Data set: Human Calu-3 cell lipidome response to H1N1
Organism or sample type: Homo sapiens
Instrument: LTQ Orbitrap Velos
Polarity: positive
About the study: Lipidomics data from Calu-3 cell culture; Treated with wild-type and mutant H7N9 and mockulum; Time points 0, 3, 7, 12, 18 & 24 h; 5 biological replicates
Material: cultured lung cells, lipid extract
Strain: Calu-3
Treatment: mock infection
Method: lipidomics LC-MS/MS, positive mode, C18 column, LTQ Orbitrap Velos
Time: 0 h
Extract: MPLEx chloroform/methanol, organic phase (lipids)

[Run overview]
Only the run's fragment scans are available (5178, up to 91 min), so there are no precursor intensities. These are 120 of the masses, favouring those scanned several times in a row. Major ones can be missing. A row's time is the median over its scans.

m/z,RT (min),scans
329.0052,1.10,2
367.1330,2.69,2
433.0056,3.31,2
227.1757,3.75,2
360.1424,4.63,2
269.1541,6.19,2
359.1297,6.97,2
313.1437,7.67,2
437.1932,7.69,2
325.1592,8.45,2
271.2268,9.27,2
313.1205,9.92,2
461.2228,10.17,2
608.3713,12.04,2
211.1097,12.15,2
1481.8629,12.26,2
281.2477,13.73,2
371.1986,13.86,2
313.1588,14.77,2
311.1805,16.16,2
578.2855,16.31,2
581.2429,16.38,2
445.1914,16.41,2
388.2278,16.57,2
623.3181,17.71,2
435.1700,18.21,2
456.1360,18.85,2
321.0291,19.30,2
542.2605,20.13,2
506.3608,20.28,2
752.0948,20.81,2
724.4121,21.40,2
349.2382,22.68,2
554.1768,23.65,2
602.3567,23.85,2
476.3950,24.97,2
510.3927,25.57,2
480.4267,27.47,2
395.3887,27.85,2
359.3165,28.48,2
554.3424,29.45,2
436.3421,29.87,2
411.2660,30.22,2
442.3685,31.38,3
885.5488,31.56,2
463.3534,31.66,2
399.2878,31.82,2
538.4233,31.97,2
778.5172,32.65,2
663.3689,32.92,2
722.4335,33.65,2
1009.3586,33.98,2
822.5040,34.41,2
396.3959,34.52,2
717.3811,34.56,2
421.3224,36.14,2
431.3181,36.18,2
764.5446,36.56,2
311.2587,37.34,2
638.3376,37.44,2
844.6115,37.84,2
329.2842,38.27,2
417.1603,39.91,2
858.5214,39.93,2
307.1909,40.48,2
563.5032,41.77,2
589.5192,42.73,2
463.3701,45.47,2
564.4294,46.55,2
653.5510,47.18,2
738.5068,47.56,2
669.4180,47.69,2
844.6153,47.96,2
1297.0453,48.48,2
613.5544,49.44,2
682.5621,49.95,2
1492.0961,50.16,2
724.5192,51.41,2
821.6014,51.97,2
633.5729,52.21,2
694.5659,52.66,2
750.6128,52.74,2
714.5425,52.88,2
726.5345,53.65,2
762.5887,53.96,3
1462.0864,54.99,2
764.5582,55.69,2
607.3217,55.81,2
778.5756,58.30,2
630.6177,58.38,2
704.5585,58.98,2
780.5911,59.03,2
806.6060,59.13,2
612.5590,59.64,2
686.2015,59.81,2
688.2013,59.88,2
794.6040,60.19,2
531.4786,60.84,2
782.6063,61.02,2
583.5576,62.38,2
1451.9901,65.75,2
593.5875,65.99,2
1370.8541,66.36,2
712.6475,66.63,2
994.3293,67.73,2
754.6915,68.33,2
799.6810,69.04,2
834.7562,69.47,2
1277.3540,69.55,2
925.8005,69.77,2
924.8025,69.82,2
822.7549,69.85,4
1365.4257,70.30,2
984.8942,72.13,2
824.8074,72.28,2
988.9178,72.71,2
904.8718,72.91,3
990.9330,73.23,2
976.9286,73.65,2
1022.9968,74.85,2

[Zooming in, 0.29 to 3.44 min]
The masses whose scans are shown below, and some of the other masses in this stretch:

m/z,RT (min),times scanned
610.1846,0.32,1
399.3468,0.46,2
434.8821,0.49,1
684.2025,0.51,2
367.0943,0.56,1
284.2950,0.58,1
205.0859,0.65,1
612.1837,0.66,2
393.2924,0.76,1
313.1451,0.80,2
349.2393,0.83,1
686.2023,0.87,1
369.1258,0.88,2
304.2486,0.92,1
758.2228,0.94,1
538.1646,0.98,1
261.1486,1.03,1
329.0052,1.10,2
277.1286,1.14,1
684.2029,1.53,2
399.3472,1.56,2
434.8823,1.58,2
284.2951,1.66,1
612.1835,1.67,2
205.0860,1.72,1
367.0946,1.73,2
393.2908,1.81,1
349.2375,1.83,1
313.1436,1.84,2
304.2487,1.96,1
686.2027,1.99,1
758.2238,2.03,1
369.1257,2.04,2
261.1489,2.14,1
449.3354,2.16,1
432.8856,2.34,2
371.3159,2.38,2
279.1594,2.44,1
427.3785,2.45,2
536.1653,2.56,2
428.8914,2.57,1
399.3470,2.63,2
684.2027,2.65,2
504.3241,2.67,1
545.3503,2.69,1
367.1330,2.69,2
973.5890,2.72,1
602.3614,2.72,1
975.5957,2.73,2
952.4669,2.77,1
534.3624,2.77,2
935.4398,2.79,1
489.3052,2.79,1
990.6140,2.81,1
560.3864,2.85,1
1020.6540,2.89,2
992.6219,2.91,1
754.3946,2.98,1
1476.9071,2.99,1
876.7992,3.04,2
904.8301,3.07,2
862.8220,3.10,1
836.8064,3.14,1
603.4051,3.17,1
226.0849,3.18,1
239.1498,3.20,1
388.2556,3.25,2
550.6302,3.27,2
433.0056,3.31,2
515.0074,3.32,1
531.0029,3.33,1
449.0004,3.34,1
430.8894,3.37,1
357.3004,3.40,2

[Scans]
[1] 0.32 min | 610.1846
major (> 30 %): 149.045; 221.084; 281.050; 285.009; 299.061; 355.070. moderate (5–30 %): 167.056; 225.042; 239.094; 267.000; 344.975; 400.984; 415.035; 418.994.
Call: By mass alone: 149.045 C5H9O5+.

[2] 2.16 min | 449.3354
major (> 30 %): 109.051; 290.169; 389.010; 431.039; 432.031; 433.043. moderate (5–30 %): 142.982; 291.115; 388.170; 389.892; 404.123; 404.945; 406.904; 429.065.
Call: By mass alone: 109.051 C4H5N4+.

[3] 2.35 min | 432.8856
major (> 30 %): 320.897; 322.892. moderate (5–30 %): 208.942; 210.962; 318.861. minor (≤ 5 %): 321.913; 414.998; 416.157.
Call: Likely inorganic or metal-containing ion. A better scan would help confirm this. Estimated probability 0.78.

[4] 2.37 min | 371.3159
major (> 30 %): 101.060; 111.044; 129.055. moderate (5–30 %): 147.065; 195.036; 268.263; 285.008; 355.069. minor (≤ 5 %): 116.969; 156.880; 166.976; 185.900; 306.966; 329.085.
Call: [M+H]+ of C22H42O4; a weak lead is Di(2-ethylhexyl) adipate, CCCCC(CC)COC(=O)CCCCC(=O)OCC(CC)CCCC or something close to it. Estimated probability 0.68.
Peak assignments:
- 147.065: C6H11O4+
- 129.055: C6H9O3+
- 111.044: C6H7O2+
- 101.060: C5H9O2+
Possible structures for C22H42O4 [M+H]+ (probability):
- Di(2-ethylhexyl) adipate, CCCCC(CC)COC(=O)CCCCC(=O)OCC(CC)CCCC (38%)
- Dioctyl adipate, CCCCCCCCOC(=O)CCCCC(=O)OCCCCCCCC (5%)
- other (57%)

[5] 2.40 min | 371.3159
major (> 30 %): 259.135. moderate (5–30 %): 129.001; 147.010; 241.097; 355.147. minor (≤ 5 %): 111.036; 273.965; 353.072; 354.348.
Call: Ion formula C22H43O4+; adduct and structure open. A better scan would help confirm this. Much of the strong signal is not assigned to this ion.

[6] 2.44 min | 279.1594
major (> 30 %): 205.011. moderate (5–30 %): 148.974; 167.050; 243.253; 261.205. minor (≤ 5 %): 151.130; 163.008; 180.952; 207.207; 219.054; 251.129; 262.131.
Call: Ion formula probably C16H23O4+. A better scan would help confirm this. Much of the strong signal is not assigned to this ion.

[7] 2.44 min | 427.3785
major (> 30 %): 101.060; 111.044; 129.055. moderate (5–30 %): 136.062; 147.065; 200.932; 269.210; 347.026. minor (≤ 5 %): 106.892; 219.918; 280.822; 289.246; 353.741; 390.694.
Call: C26H51O4+; most likely C26H50O4 as [M+H]+. No structure assigned. Estimated probability 0.97.
Peak assignments:
- 269.210: C16H29O3+ (C10H22O lost)
- 147.065: C6H11O4+
- 129.055: C6H9O3+
- 111.044: C6H7O2+
- 101.060: C5H9O2+
Possible structures for C26H50O4 [M+H]+ (probability):
- bis(8-methylnonyl) hexanedioate, CC(C)CCCCCCCOC(=O)CCCCC(=O)OCCCCCCCC(C)C (21%)
- didecyl hexanedioate, CCCCCCCCCCOC(=O)CCCCC(=O)OCCCCCCCCCC (8%)
- bis(5-methyl-2-propan-2-ylhexyl) hexanedioate, CC(C)CCC(COC(=O)CCCCC(=O)OCC(CCC(C)C)C(C)C)C(C)C (3%)
- other (68%)

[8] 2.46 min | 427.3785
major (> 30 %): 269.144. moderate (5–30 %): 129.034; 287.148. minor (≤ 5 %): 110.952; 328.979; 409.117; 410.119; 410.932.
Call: Ion formula C26H51O4+; adduct and structure open. A better scan would help confirm this. Much of the strong signal is not assigned to this ion.

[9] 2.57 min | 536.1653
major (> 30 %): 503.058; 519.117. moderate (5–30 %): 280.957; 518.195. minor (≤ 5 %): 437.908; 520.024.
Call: Likely siloxane background ion. A better scan would help confirm this. Estimated probability 0.93.

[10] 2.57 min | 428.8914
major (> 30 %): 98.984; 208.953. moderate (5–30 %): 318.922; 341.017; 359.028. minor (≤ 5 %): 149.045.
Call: Level 2: Tris(1,3-dichloro-2-propyl) phosphate | C9H15Cl6O4P | [M+H]+ | O=P(OC(CCl)CCl)(OC(CCl)CCl)OC(CCl)CCl Regioisomers cannot be ruled out by MS2.
Peak assignments:
- 208.953: C3H8Cl2O4P+

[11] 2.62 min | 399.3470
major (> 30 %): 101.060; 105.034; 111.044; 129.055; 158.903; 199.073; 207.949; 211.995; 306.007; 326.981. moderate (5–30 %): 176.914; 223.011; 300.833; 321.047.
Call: C24H47O4+; most likely C24H46O4 as [M+H]+. No structure assigned. Much of the strong signal is not assigned to this ion.

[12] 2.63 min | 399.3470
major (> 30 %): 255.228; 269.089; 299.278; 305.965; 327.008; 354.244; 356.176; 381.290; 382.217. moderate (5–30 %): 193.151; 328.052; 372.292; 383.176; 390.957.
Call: Ion formula probably C24H47O4+. Much of the strong signal is not assigned to this ion.

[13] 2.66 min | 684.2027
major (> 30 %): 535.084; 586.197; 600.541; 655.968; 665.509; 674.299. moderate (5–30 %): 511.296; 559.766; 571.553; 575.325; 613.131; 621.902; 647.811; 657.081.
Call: Likely siloxane background ion. A better scan would help confirm this. Estimated probability 0.93.

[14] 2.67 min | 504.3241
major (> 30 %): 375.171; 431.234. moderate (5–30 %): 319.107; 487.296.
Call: Ion formula probably C29H47NO4P+. Estimated probability 0.59.
Peak assignments:
- 487.296: C29H44O4P+ (NH3 lost)
- 431.234: C25H36O4P+ (C4H11N lost)
- 375.171: C21H28O4P+ (C8H19N lost)
Possible structures for C29H43O4P [M+NH4]+ (probability):
- CC(C)(C)c1cc2c(c(C(C)(C)C)c1)OP(=O)(O)Oc1c(cc(C(C)(C)C)cc1C(C)(C)C)C2 (29%)
- other (71%)

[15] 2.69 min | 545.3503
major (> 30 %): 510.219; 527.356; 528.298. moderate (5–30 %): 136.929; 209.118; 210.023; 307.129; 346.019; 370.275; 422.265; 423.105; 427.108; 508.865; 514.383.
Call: Ion formula probably C31H50N2O4P+. Another ion of the same compound would help confirm this. Much of the strong signal is not assigned to this ion.

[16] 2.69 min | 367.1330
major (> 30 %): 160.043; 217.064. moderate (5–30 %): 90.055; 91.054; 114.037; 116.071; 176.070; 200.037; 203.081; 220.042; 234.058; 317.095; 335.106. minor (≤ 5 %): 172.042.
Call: [M+H]+ of C17H22N2O5S, probably COC(=O)C(NC(=O)Cc1ccccc1)C1NC(C(=O)O)C(C)(C)S1. Estimated probability 0.72.
Peak assignments:
- 335.106: C16H19N2O4S+ (CH4O lost)
- 317.095: C16H17N2O3S+
- 234.058: C12H12NO2S+ (C5H11NO3 lost)
- 220.042: C11H10NO2S+ (C6H13NO3 lost)
- 203.081: C11H11N2O2+ (C6H12O3S lost)
- 200.037: C8H10NO3S+ (C9H13NO2 lost)
- 176.070: C10H10NO2+ (C7H13NO3S lost)
- 172.042: C7H10NO2S+ (C10H13NO3 lost)
- 160.043: C6H10NO2S+
- 116.071: C5H10NO2+
- 114.037: C5H8NS+
- 91.054: C7H7+ benzyl/tropylium
- 90.055: C3H8NO2+
Possible structures for C17H22N2O5S [M+H]+ (probability):
- COC(=O)C(NC(=O)Cc1ccccc1)C1NC(C(=O)O)C(C)(C)S1 (72%)
- other (28%)

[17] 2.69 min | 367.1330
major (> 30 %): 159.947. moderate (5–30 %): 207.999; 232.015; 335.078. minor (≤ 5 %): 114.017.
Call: Tentatively COC(=O)C(NC(=O)Cc1ccccc1)C1NC(C(=O)O)C(C)(C)S1 (C17H22N2O5S, [M+H]+). A better scan would help confirm this. Estimated probability 0.67.
Peak assignments:
- 159.947: C4O5S+•
Possible structures for C17H22N2O5S [M+H]+ (probability):
- COC(=O)C(NC(=O)Cc1ccccc1)C1NC(C(=O)O)C(C)(C)S1 (67%)
- other (33%)

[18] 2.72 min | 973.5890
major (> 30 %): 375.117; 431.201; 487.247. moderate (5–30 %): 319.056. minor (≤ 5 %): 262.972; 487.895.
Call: Ion formula probably C58H87O8P2+. A better scan would help confirm this.

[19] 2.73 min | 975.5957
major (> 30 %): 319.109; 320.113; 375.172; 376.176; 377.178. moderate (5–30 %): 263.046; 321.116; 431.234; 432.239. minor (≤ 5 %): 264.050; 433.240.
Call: Ion formula probably C58H87O8P2+. The selected precursor is its M+2 isotope peak.

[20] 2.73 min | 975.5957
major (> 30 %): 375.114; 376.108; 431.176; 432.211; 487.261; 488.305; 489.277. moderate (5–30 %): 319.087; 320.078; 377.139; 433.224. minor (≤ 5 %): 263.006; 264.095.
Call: Ion formula probably C58H87O8P2+. The selected precursor is its M+2 isotope peak. Estimated probability 0.64.

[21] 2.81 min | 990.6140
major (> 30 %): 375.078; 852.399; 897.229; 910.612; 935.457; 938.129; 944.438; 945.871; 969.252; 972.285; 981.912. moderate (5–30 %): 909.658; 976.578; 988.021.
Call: Ion formula probably C58H90NO8P2+. Another ion of the same compound would help confirm this. Much of the strong signal is not assigned to this ion.

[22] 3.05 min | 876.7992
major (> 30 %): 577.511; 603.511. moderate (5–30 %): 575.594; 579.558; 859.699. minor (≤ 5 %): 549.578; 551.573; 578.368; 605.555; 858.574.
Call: Ion formula C55H106NO6+; adduct and structure open. A better scan would help confirm this.

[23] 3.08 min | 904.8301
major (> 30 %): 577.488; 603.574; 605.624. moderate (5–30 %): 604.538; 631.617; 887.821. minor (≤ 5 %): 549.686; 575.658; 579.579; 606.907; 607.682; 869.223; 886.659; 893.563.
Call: C57H110NO6+; most likely C57H106O6 as [M+NH4]+. No structure assigned. Estimated probability 0.93. Likely class: Glycerolipids. A better scan would help confirm this.
Peak assignments:
- 605.624: C41H81O2+
- 603.574: C40H75O3+

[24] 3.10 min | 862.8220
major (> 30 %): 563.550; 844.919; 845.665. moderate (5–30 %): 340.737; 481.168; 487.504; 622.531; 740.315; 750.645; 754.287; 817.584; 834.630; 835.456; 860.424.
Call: Ion formula probably C55H108NO5+. A better scan would help confirm this. Much of the strong signal is not assigned to this ion.

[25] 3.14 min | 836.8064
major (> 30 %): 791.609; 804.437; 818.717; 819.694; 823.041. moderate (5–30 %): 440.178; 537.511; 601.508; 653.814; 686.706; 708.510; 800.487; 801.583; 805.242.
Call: Ion formula probably C53H106NO5+. A better scan would help confirm this. Much of the strong signal is not assigned to this ion.

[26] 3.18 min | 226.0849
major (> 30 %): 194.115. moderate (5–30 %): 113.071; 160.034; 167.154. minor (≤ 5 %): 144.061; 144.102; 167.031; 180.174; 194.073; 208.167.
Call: Not annotated.

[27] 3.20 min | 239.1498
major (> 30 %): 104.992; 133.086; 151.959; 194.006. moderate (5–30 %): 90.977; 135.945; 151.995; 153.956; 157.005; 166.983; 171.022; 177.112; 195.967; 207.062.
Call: Ion formula C10H23O6+; adduct and structure open. A better scan would help confirm this.

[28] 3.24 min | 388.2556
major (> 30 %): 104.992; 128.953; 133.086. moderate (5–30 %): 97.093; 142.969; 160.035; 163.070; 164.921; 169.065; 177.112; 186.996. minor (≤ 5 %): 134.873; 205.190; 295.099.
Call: Ion formula C16H38NO9+; adduct and structure open. A better scan would help confirm this. Much of the strong signal is not assigned to this ion.

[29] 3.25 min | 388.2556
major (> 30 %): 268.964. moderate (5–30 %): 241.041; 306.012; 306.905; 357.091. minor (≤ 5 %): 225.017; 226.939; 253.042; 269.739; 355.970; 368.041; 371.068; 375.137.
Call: Ion formula probably C16H38NO9+. A better scan would help confirm this. Much of the strong signal is not assigned to this ion.

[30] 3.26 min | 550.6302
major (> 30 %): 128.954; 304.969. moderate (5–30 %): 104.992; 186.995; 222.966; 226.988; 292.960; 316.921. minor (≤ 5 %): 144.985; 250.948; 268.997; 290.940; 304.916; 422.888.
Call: Likely inorganic or metal-containing ion. Estimated probability 0.65.

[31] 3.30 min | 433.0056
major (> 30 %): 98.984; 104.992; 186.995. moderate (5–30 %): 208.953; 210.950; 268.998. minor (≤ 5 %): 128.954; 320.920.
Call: Likely salt cluster ion: C10H15O10Na6+. A better scan would help confirm this. Estimated probability 0.85.

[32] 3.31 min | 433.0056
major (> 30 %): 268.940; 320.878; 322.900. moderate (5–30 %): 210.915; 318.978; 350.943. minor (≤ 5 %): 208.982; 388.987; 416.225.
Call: Likely inorganic or metal-containing ion. Estimated probability 0.65.

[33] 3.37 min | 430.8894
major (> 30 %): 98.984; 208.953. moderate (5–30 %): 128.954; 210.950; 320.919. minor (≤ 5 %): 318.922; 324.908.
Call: Likely inorganic or metal-containing ion. Estimated probability 0.80.

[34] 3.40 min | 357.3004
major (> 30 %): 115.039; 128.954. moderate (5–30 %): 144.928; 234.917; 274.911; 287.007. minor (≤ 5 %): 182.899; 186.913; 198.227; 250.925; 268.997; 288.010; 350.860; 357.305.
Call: C21H41O4+; most likely C21H40O4 as [M+H]+. No structure assigned. Much of the strong signal is not assigned to this ion.

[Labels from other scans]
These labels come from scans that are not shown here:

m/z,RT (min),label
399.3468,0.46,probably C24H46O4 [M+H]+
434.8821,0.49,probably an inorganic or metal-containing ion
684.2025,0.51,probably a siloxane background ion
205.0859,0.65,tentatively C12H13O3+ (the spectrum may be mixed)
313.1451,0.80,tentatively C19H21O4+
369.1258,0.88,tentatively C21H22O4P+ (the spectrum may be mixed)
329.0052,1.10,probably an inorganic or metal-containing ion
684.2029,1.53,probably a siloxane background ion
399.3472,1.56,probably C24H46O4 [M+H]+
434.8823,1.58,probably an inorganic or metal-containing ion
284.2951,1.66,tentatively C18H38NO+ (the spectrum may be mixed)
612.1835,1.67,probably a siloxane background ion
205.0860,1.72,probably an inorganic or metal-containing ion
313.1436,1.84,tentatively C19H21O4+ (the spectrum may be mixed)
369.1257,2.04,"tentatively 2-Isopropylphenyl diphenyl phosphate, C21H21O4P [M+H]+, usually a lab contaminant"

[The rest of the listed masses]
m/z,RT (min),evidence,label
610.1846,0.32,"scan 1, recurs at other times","unlabelled (perhaps background, or a peak's tail)"
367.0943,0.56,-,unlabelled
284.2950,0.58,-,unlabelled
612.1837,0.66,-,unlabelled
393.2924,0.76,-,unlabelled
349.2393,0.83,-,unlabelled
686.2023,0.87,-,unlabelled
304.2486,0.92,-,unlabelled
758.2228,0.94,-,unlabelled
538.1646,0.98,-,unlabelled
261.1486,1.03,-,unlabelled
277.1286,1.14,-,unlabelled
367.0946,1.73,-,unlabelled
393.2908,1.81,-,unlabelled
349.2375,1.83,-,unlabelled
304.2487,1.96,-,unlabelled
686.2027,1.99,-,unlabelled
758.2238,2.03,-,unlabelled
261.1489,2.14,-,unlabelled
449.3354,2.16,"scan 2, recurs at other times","unlabelled (perhaps background, or a peak's tail)"
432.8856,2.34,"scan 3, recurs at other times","probably an inorganic or metal-containing ion (perhaps background, or a peak's tail)"
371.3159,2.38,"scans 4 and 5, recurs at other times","tentatively Di(2-ethylhexyl) adipate or an isomer, C22H42O4 [M+H]+, usually a lab contaminant (perhaps background, or a peak's tail)"
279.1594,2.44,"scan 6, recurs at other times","tentatively C16H23O4+ (the spectrum may be mixed) (perhaps background, or a peak's tail)"
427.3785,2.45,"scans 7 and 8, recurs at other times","probably C26H50O4 [M+H]+ (perhaps background, or a peak's tail)"
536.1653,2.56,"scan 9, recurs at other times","probably a siloxane background ion (perhaps background, or a peak's tail)"
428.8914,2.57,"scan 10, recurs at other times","putatively Tris(1,3-dichloro-2-propyl) phosphate, C9H15Cl6O4P [M+H]+, usually a lab contaminant (perhaps background, or a peak's tail)"
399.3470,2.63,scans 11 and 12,probably C24H46O4 [M+H]+ (the spectrum may be mixed)
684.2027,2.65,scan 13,probably a siloxane background ion
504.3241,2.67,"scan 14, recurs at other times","tentatively C29H47NO4P+ (perhaps background, or a peak's tail)"
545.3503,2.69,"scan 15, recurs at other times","tentatively C31H50N2O4P+ (the spectrum may be mixed) (perhaps background, or a peak's tail)"
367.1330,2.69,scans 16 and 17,"likely COC(=O)C(NC(=O)Cc1ccccc1)C1NC(C(=O)O)C(C)(C)S1, C17H22N2O5S [M+H]+"
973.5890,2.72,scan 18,tentatively C58H87O8P2+
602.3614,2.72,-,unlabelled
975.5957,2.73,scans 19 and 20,perhaps an isotope peak of C58H87O8P2+
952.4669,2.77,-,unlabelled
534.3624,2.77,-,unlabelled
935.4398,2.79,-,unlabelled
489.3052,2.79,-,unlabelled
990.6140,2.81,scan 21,tentatively C58H90NO8P2+ (the spectrum may be mixed)
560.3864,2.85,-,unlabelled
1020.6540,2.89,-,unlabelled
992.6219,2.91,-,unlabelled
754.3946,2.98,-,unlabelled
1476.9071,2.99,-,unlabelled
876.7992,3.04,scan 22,probably C55H106NO6+
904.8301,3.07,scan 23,probably C57H106O6 [M+NH4]+
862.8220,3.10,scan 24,tentatively C55H108NO5+ (the spectrum may be mixed)
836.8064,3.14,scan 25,tentatively C53H106NO5+ (the spectrum may be mixed)
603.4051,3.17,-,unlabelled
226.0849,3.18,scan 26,unlabelled
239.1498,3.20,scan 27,probably C10H23O6+
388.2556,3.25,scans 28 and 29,probably C16H38NO9+ (the spectrum may be mixed)
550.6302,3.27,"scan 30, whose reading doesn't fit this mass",unlabelled
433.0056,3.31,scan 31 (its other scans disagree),probably a salt cluster ion
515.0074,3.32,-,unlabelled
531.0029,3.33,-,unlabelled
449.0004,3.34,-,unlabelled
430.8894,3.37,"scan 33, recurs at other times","probably an inorganic or metal-containing ion (perhaps background, or a peak's tail)"
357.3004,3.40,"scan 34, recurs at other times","probably C21H40O4 [M+H]+ (the spectrum may be mixed) (perhaps background, or a peak's tail)"